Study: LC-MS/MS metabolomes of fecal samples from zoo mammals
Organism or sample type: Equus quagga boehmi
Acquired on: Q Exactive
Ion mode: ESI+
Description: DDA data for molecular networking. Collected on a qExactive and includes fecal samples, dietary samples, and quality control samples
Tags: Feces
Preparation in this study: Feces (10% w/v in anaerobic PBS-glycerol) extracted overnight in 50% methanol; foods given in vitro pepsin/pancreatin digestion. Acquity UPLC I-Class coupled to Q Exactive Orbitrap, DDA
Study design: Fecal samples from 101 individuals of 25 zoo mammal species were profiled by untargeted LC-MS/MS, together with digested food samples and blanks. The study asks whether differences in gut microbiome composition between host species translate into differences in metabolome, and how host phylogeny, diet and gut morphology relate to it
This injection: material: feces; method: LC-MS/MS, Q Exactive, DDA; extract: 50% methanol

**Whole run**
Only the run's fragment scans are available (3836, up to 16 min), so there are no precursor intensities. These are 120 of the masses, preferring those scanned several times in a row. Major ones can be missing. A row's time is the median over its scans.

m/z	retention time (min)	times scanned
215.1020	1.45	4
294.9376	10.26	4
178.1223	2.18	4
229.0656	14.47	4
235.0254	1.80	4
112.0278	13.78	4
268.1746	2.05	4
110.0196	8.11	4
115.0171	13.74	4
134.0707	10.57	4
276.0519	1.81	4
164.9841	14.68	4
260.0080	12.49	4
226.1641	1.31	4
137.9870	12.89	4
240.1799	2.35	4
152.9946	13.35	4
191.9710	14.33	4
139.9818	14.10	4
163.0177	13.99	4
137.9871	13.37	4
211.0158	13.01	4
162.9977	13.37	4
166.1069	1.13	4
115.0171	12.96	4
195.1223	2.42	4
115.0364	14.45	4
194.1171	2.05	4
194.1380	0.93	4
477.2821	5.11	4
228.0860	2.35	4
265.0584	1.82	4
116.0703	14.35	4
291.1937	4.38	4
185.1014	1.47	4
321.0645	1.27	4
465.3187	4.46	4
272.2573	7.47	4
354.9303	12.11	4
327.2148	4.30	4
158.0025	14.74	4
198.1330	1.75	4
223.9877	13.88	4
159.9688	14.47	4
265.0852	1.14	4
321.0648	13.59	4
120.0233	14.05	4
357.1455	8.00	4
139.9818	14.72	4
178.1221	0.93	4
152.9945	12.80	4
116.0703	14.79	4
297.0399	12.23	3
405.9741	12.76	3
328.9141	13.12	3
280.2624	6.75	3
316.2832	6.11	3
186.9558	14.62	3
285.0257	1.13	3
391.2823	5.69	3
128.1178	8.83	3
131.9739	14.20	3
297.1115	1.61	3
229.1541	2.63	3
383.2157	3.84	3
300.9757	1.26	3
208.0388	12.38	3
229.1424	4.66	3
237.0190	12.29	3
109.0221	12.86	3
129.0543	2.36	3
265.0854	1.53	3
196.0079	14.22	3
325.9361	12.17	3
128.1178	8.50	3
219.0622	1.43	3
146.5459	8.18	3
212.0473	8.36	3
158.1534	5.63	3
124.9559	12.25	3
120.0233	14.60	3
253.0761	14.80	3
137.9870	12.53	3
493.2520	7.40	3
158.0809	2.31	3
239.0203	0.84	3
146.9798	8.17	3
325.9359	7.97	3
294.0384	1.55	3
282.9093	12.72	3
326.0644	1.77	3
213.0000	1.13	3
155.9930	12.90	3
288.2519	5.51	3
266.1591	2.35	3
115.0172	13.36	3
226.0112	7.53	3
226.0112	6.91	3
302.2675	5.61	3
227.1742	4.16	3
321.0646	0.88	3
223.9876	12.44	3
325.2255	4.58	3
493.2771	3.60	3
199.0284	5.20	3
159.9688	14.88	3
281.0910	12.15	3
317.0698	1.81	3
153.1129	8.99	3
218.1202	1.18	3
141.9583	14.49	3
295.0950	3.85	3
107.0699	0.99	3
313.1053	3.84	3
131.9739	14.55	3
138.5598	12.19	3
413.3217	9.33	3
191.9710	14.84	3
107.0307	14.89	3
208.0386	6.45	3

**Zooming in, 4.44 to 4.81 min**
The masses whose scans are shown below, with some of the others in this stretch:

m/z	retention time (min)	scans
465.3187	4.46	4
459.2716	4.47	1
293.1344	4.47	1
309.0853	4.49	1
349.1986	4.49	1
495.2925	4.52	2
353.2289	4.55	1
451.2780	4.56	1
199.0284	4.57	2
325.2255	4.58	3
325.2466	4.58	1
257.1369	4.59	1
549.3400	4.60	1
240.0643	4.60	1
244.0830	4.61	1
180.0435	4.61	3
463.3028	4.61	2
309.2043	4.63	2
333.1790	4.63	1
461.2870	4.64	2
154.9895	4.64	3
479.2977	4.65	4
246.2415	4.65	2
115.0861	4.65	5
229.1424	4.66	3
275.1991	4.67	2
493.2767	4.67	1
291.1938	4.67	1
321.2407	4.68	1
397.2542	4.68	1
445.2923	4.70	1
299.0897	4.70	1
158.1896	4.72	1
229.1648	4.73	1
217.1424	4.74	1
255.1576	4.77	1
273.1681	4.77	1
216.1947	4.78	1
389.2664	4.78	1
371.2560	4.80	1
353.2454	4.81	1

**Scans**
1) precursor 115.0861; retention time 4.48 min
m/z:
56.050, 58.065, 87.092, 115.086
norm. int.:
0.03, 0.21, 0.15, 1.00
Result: Tentatively 1,3-Dimethyl-2-imidazolidinone, CN1CCN(C)C1=O (C5H10N2O, [M+H]+). (p = 0.68).
Peaks: m/z 56.050 C3H6N+ loss of C2H5NO; m/z 58.065 C3H8N+ loss of C2H3NO; m/z 87.092 C4H11N2+ loss of CO; m/z 115.086 C5H11N2O+ (precursor)
Chance of each structure for C5H10N2O [M+H]+: 68% 1,3-Dimethyl-2-imidazolidinone, CN1CCN(C)C1=O; 7% 1-methylpiperazin-2-one, CN1CCNCC1=O; 25% other

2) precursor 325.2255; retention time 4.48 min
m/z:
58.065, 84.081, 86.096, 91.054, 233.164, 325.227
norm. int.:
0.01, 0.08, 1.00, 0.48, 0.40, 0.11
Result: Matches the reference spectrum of Denatonium. Formula C21H29N2O, ion [M]+, structure CC[N+](CC)(CC(=O)Nc1c(C)cccc1C)Cc1ccccc1.
Peaks: m/z 58.065 C3H8N+; m/z 84.081 C5H10N+; m/z 86.096 C5H12N+; m/z 91.054 C7H7+ benzyl/tropylium; m/z 233.164 C14H21N2O+ loss of C7H8; m/z 325.227 C21H29N2O+ (precursor)

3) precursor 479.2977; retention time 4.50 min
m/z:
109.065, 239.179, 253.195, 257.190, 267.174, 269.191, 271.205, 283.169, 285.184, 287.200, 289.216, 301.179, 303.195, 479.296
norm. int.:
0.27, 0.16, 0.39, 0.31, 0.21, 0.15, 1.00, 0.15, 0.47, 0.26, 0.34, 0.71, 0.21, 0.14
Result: Ion formula C27H43O7+; adduct and structure open. (p = 0.94).
Peaks: m/z 109.065 C7H9O+; m/z 239.179 C18H23+; m/z 253.195 C19H25+; m/z 257.190 C18H25O+; m/z 269.191 C19H25O+; m/z 271.205 C19H27O+; m/z 285.184 C19H25O2+; m/z 287.200 C19H27O2+; m/z 289.216 C19H29O2+; m/z 301.179 C19H25O3+; m/z 303.195 C19H27O3+; m/z 479.296 C27H43O7+ (precursor)

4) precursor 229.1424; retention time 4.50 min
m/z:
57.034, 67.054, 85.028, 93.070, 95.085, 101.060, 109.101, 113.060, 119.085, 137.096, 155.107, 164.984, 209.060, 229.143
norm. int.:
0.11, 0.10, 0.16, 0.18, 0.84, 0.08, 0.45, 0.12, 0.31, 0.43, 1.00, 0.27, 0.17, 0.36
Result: Ion C12H21O4+, likely [M+H]+ of C12H20O4; structure open. (p = 0.94).
Peaks: m/z 57.034 C3H5O+; m/z 67.054 C5H7+; m/z 85.028 C4H5O2+; m/z 93.070 C7H9+; m/z 95.085 C7H11+; m/z 101.060 C5H9O2+; m/z 109.101 C8H13+; m/z 113.060 C6H9O2+; m/z 119.085 C9H11+; m/z 137.096 C9H13O+ loss of C3H8O3; m/z 155.107 C9H15O2+ loss of C3H6O2; m/z 229.143 C12H21O4+ (precursor)

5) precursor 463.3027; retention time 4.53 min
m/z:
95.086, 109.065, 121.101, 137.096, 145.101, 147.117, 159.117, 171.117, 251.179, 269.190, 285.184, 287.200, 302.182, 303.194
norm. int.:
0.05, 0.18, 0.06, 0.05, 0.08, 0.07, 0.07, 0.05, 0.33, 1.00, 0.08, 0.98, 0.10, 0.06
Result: Ion formula C27H43O6+; adduct and structure open. (p = 1.00).
Peaks: m/z 95.086 C7H11+; m/z 109.065 C7H9O+; m/z 121.101 C9H13+; m/z 137.096 C9H13O+; m/z 145.101 C11H13+; m/z 147.117 C11H15+; m/z 159.117 C12H15+; m/z 171.117 C13H15+; m/z 251.179 C19H23+; m/z 269.190 C19H25O+; m/z 285.184 C19H25O2+; m/z 287.200 C19H27O2+

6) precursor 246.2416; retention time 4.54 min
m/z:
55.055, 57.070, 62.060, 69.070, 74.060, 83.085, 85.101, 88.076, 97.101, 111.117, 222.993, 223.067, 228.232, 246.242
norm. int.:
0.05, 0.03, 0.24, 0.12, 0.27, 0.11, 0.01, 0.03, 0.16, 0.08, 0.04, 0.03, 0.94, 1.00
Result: Level 3: related to the [M+H]+ ion of N-(10-hydroxy-10-methylundecyl)acetamide, CC(=O)NCCCCCCCCCC(C)(C)O, with +H2 (+2.0157 Da). That gives C14H31NO2 ([M+H]+). Probably two more hydrogens (a reduced form); the site is not known. The scaffold is a hypothesis.
Peaks: m/z 55.055 C4H7+; m/z 57.070 C4H9+; m/z 62.060 C2H8NO+; m/z 69.070 C5H9+; m/z 74.060 C3H8NO+; m/z 83.085 C6H11+; m/z 85.101 C6H13+; m/z 97.101 C7H13+; m/z 111.117 C8H15+; m/z 228.232 C14H30NO+ loss of H2O; m/z 246.242 C14H32NO2+ (precursor)

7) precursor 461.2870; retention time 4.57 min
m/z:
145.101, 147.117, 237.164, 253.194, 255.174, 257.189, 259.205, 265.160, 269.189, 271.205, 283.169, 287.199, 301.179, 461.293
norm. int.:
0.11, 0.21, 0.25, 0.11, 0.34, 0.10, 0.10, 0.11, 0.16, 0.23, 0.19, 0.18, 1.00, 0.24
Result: Ion formula C27H41O6+; adduct and structure open. (p = 0.99).
Peaks: m/z 145.101 C11H13+; m/z 147.117 C11H15+; m/z 237.164 C18H21+; m/z 253.194 C19H25+; m/z 255.174 C18H23O+; m/z 259.205 C18H27O+; m/z 269.189 C19H25O+; m/z 271.205 C19H27O+; m/z 283.169 C19H23O2+; m/z 287.199 C19H27O2+; m/z 301.179 C19H25O3+; m/z 461.293 C27H41O6+ (precursor)

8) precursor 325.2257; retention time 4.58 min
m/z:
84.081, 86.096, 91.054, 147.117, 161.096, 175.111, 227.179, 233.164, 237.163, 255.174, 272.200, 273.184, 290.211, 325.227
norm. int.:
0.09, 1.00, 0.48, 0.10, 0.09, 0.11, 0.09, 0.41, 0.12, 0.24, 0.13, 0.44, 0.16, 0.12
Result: Likely Denatonium, CC[N+](CC)(CC(=O)Nc1c(C)cccc1C)Cc1ccccc1 (C21H29N2O, [M]+). (p = 0.83).
Peaks: m/z 84.081 C5H10N+; m/z 86.096 C5H12N+; m/z 91.054 C7H7+ benzyl/tropylium; m/z 147.117 C11H15+; m/z 161.096 C11H13O+; m/z 175.111 C12H15O+; m/z 227.179 C17H23+ loss of C4H6N2O; m/z 233.164 C14H21N2O+ loss of C7H8; m/z 237.163 C18H21+ loss of C3H8N2O; m/z 255.174 C18H23O+ loss of C3H6N2; m/z 272.200 C18H26NO+ loss of C3H3N; m/z 325.227 C21H29N2O+ (precursor)
Chance of each structure for C21H29N2O [M]+: 83% Denatonium, CC[N+](CC)(CC(=O)Nc1c(C)cccc1C)Cc1ccccc1; 17% other

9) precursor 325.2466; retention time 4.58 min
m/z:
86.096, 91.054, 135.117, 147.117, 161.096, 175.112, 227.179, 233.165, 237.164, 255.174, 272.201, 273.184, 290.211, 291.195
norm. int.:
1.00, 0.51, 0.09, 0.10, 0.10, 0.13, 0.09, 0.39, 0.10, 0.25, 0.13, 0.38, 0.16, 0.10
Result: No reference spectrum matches. Formula candidates: C18H33N2O3+, score 0.09. Mass differences fit H2O + NH3 to 290.211. By mass alone: 147.117 C11H15+, 135.117 C10H15+, 91.054 C7H7+, 86.096 C5H12N+.

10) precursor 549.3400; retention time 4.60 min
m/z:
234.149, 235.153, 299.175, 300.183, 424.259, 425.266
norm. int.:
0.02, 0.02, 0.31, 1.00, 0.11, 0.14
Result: Tentative composition C32H45N4O4+. A better scan would help confirm this. (p = 0.70).
Peaks: m/z 299.175 C18H23N2O2+; m/z 300.183 C18H24N2O2+•; m/z 424.259 C25H34N3O3+; m/z 425.266 C25H35N3O3+•

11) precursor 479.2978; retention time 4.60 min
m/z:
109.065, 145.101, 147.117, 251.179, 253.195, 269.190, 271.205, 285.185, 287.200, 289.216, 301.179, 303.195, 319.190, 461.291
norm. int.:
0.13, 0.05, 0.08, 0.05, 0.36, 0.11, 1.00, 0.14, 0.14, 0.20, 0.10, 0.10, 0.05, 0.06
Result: Ion formula C27H43O7+; adduct and structure open. (p = 0.94).
Peaks: m/z 109.065 C7H9O+; m/z 145.101 C11H13+; m/z 147.117 C11H15+; m/z 251.179 C19H23+; m/z 253.195 C19H25+; m/z 269.190 C19H25O+; m/z 271.205 C19H27O+; m/z 285.185 C19H25O2+; m/z 287.200 C19H27O2+; m/z 289.216 C19H29O2+; m/z 301.179 C19H25O3+; m/z 303.195 C19H27O3+; m/z 319.190 C19H27O4+; m/z 461.291 C27H41O6+ loss of H2O

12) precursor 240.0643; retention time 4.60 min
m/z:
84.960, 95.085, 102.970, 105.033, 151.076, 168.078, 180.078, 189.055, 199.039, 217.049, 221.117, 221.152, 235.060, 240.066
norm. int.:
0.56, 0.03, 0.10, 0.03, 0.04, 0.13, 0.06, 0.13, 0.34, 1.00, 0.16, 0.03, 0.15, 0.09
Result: Reads as calcium adduct ion (CaC8H14N3O3+). (p = 0.84)

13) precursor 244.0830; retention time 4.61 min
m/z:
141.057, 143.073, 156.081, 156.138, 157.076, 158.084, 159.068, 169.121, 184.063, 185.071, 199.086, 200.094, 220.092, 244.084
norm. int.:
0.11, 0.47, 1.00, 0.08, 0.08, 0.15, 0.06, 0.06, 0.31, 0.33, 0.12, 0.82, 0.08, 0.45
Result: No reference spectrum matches. No confident formula. Mass differences fit CO2 to 200.094, C2H4O2 to 184.063, C3H2O3 to 158.084.

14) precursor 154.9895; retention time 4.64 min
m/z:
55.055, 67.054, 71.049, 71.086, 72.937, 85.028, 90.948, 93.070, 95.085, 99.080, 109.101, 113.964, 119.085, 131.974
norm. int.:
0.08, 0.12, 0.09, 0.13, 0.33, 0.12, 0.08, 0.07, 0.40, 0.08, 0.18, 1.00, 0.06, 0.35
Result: Reads as iron adduct ion (FeC4H7N2O+). (p = 0.95)

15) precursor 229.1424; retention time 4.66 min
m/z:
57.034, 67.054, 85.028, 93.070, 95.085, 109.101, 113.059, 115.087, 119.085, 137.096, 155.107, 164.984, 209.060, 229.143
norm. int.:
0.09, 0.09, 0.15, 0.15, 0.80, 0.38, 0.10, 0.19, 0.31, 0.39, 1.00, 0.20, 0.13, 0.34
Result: Ion C12H21O4+, likely [M+H]+ of C12H20O4; structure open. (p = 0.94).
Peaks: m/z 57.034 C3H5O+; m/z 67.054 C5H7+; m/z 85.028 C4H5O2+; m/z 93.070 C7H9+; m/z 95.085 C7H11+; m/z 109.101 C8H13+; m/z 113.059 C6H9O2+; m/z 119.085 C9H11+; m/z 137.096 C9H13O+ loss of C3H8O3; m/z 155.107 C9H15O2+ loss of C3H6O2; m/z 229.143 C12H21O4+ (precursor)

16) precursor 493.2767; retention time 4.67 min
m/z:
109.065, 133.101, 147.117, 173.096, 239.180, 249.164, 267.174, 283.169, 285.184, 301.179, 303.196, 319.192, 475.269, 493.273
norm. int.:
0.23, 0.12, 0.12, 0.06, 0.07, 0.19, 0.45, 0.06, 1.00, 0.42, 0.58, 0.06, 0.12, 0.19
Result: Tentative composition C27H41O8+. A better scan would help confirm this. (p = 0.85).
Peaks: m/z 109.065 C7H9O+; m/z 133.101 C10H13+; m/z 147.117 C11H15+; m/z 173.096 C12H13O+; m/z 239.180 C18H23+; m/z 249.164 C19H21+; m/z 267.174 C19H23O+; m/z 283.169 C19H23O2+; m/z 285.184 C19H25O2+; m/z 301.179 C19H25O3+; m/z 303.196 C19H27O3+; m/z 475.269 C27H39O7+ loss of H2O

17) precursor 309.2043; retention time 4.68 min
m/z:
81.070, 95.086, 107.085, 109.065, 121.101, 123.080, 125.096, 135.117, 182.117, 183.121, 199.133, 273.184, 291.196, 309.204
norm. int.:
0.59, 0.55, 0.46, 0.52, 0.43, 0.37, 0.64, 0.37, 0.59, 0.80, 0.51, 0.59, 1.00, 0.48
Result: Ion formula C18H29O4+; adduct and structure open. (p = 0.95).
Peaks: m/z 81.070 C6H9+; m/z 95.086 C7H11+; m/z 107.085 C8H11+; m/z 109.065 C7H9O+; m/z 121.101 C9H13+; m/z 123.080 C8H11O+; m/z 125.096 C8H13O+; m/z 135.117 C10H15+; m/z 199.133 C11H19O3+; m/z 273.184 C18H25O2+ loss of 2 H2O; m/z 291.196 C18H27O3+ loss of H2O; m/z 309.204 C18H29O4+ (precursor)

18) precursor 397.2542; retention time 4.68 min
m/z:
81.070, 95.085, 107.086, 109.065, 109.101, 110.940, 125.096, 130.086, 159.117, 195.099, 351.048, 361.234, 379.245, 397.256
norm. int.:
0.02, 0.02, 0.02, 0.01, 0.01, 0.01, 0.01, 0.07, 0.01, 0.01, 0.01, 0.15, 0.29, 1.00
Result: Tentative composition C20H38NaO6+. Another ion of the same compound would help confirm this. (p = 0.56).
Peaks: m/z 81.070 C6H9+; m/z 95.085 C7H11+; m/z 107.086 C8H11+; m/z 109.101 C8H13+; m/z 125.096 C8H13O+; m/z 159.117 C12H15+; m/z 379.245 C20H36NaO5+ loss of H2O; m/z 397.256 C20H38NaO6+ (precursor)

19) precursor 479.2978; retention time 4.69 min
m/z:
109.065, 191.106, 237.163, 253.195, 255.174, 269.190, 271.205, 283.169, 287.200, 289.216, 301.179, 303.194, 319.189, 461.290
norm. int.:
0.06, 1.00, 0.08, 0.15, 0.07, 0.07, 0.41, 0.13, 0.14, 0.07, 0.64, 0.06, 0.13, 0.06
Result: Ion formula C27H43O7+; adduct and structure open. (p = 0.94).
Peaks: m/z 109.065 C7H9O+; m/z 191.106 C12H15O2+; m/z 237.163 C18H21+; m/z 253.195 C19H25+; m/z 255.174 C18H23O+; m/z 269.190 C19H25O+; m/z 271.205 C19H27O+; m/z 287.200 C19H27O2+; m/z 289.216 C19H29O2+; m/z 301.179 C19H25O3+; m/z 303.194 C19H27O3+; m/z 319.189 C19H27O4+; m/z 461.290 C27H41O6+ loss of H2O

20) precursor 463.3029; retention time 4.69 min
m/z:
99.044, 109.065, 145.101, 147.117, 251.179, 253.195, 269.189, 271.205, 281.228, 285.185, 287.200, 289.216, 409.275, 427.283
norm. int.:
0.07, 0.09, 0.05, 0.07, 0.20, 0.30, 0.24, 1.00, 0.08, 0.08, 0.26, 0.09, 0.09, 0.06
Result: Ion formula C27H43O6+; adduct and structure open. (p = 0.94).
Peaks: m/z 99.044 C5H7O2+; m/z 109.065 C7H9O+; m/z 145.101 C11H13+; m/z 147.117 C11H15+; m/z 251.179 C19H23+; m/z 253.195 C19H25+; m/z 269.189 C19H25O+; m/z 271.205 C19H27O+; m/z 285.185 C19H25O2+; m/z 287.200 C19H27O2+; m/z 289.216 C19H29O2+; m/z 427.283 C27H39O4+ loss of 2 H2O

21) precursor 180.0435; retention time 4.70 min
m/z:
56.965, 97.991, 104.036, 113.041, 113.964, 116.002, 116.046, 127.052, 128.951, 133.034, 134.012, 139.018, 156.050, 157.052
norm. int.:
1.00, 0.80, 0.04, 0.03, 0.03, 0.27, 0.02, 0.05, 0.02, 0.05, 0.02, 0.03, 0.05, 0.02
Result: Reads as calcium adduct ion (CaC6H10N3O+). (p = 0.94)

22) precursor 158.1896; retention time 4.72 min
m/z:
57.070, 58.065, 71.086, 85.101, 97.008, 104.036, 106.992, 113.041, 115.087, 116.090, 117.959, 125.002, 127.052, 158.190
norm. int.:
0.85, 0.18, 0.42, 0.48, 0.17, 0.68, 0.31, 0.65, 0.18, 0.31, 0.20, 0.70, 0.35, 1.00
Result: Ion C10H24N+, likely [M+H]+ of C10H23N; structure open.

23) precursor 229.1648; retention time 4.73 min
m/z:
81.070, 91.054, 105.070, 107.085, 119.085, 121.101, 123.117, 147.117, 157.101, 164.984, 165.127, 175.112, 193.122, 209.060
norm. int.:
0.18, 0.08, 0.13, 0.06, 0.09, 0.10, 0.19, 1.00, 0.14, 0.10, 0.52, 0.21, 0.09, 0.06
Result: Ion formula C10H21N4O2+; adduct and structure open. A better scan would help confirm this.

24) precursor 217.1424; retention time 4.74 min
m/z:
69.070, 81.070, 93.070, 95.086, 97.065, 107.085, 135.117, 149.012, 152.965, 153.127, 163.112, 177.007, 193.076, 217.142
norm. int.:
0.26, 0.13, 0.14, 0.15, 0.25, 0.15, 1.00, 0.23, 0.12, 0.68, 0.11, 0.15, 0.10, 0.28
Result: Likely Undecanedioic acid, O=C(O)CCCCCCCCCC(=O)O (C11H20O4, [M+H]+). (p = 0.78). Likely class: Fatty Acyls.
Peaks: m/z 69.070 C5H9+; m/z 81.070 C6H9+; m/z 93.070 C7H9+; m/z 95.086 C7H11+; m/z 97.065 C6H9O+; m/z 107.085 C8H11+; m/z 135.117 C10H15+; m/z 153.127 C10H17O+ loss of CH2O2 + H2O; m/z 163.112 C11H15O+ loss of 3 H2O; m/z 217.142 C11H21O4+ (precursor)
Chance of each structure for C11H20O4 [M+H]+: 78% Undecanedioic acid, O=C(O)CCCCCCCCCC(=O)O; 22% other

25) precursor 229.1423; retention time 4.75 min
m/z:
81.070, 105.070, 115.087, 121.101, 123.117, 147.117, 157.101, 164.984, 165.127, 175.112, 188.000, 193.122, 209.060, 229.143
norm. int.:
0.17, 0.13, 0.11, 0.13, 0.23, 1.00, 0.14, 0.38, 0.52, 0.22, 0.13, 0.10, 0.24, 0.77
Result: Probably FA 12:2;O2, C12H20O4, as [M+H]+. (p = 0.74).
Peaks: m/z 81.070 C6H9+; m/z 105.070 C8H9+; m/z 121.101 C9H13+; m/z 123.117 C9H15+; m/z 147.117 C11H15+; m/z 157.101 C12H13+; m/z 165.127 C11H17O+ loss of CH2O2 + H2O; m/z 175.112 C12H15O+ loss of 3 H2O; m/z 193.122 C12H17O2+ loss of 2 H2O; m/z 229.143 C12H21O4+ (precursor)

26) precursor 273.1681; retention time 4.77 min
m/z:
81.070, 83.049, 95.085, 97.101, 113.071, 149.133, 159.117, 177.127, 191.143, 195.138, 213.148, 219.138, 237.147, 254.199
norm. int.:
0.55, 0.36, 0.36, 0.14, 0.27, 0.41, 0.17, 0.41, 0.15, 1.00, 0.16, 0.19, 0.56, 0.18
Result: Ion C14H25O5+, likely [M+H]+ of C14H24O5; structure open. (p = 0.86).
Peaks: m/z 81.070 C6H9+; m/z 83.049 C5H7O+; m/z 95.085 C7H11+; m/z 97.101 C7H13+; m/z 149.133 C11H17+; m/z 159.117 C12H15+; m/z 177.127 C12H17O+; m/z 191.143 C13H19O+; m/z 195.138 C12H19O2+ loss of C2H6O3; m/z 213.148 C12H21O3+ loss of C2H4O2; m/z 219.138 C14H19O2+ loss of 3 H2O

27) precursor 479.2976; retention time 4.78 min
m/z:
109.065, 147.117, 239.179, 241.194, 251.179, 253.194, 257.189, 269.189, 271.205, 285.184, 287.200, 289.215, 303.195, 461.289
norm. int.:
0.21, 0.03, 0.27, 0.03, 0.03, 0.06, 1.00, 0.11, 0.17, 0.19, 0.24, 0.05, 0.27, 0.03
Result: Ion C27H43O7+, likely [M+H]+ of C27H42O7; structure open. (p = 0.71).
Peaks: m/z 109.065 C7H9O+; m/z 239.179 C18H23+; m/z 253.194 C19H25+; m/z 257.189 C18H25O+; m/z 269.189 C19H25O+; m/z 271.205 C19H27O+; m/z 285.184 C19H25O2+; m/z 287.200 C19H27O2+; m/z 289.215 C19H29O2+; m/z 303.195 C19H27O3+

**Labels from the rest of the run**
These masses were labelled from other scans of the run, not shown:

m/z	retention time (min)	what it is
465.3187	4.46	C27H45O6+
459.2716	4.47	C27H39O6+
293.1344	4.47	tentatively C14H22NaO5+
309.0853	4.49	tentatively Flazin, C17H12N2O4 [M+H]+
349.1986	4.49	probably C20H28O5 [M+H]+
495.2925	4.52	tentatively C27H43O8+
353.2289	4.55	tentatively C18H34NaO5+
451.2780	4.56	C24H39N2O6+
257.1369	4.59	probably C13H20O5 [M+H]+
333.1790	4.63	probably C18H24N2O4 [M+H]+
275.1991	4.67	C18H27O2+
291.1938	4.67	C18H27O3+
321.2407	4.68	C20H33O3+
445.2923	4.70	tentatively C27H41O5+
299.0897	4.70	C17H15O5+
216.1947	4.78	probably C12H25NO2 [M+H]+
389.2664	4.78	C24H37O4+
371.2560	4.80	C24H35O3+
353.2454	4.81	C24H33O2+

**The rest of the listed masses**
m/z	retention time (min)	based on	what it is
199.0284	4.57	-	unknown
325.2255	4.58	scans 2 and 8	putatively Denatonium, C21H29N2O [M]+, usually a lab contaminant
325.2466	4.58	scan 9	unknown
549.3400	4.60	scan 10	tentatively C32H45N4O4+
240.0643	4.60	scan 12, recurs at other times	probably a calcium adduct ion (perhaps background, or a peak's tail)
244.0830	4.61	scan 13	unknown
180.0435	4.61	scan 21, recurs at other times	probably a calcium adduct ion (perhaps background, or a peak's tail)
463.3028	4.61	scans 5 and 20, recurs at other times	C27H43O6+ (perhaps background, or a peak's tail)
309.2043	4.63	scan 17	C18H29O4+
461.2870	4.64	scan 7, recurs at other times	C27H41O6+ (perhaps background, or a peak's tail)
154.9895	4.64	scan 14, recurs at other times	probably an iron adduct ion (perhaps background, or a peak's tail)
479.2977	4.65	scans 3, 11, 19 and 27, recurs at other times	probably C27H42O7 [M+H]+ (perhaps background, or a peak's tail)
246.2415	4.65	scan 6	probably C14H31NO2 [M+H]+
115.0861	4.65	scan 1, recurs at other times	tentatively 1,3-Dimethyl-2-imidazolidinone, C5H10N2O [M+H]+ (perhaps background, or a peak's tail)
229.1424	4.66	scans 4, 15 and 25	likely FA 12:2;O2, C12H20O4 [M+H]+
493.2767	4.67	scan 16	tentatively C27H41O8+
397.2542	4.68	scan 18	tentatively C20H38NaO6+
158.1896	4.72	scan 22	probably C10H23N [M+H]+
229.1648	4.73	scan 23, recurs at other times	probably C10H21N4O2+ (perhaps background, or a peak's tail)
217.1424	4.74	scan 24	likely Undecanedioic acid, C11H20O4 [M+H]+
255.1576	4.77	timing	probably [M+H-H2O]+ of the molecule that gives 273.1681 (C14H24O5)
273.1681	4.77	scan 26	probably C14H24O5 [M+H]+

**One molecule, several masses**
- At 4.77 min, 2 masses probably come from one molecule, C14H24O5: 273.1681 [M+H]+ and 255.1576 [M+H-H2O]+.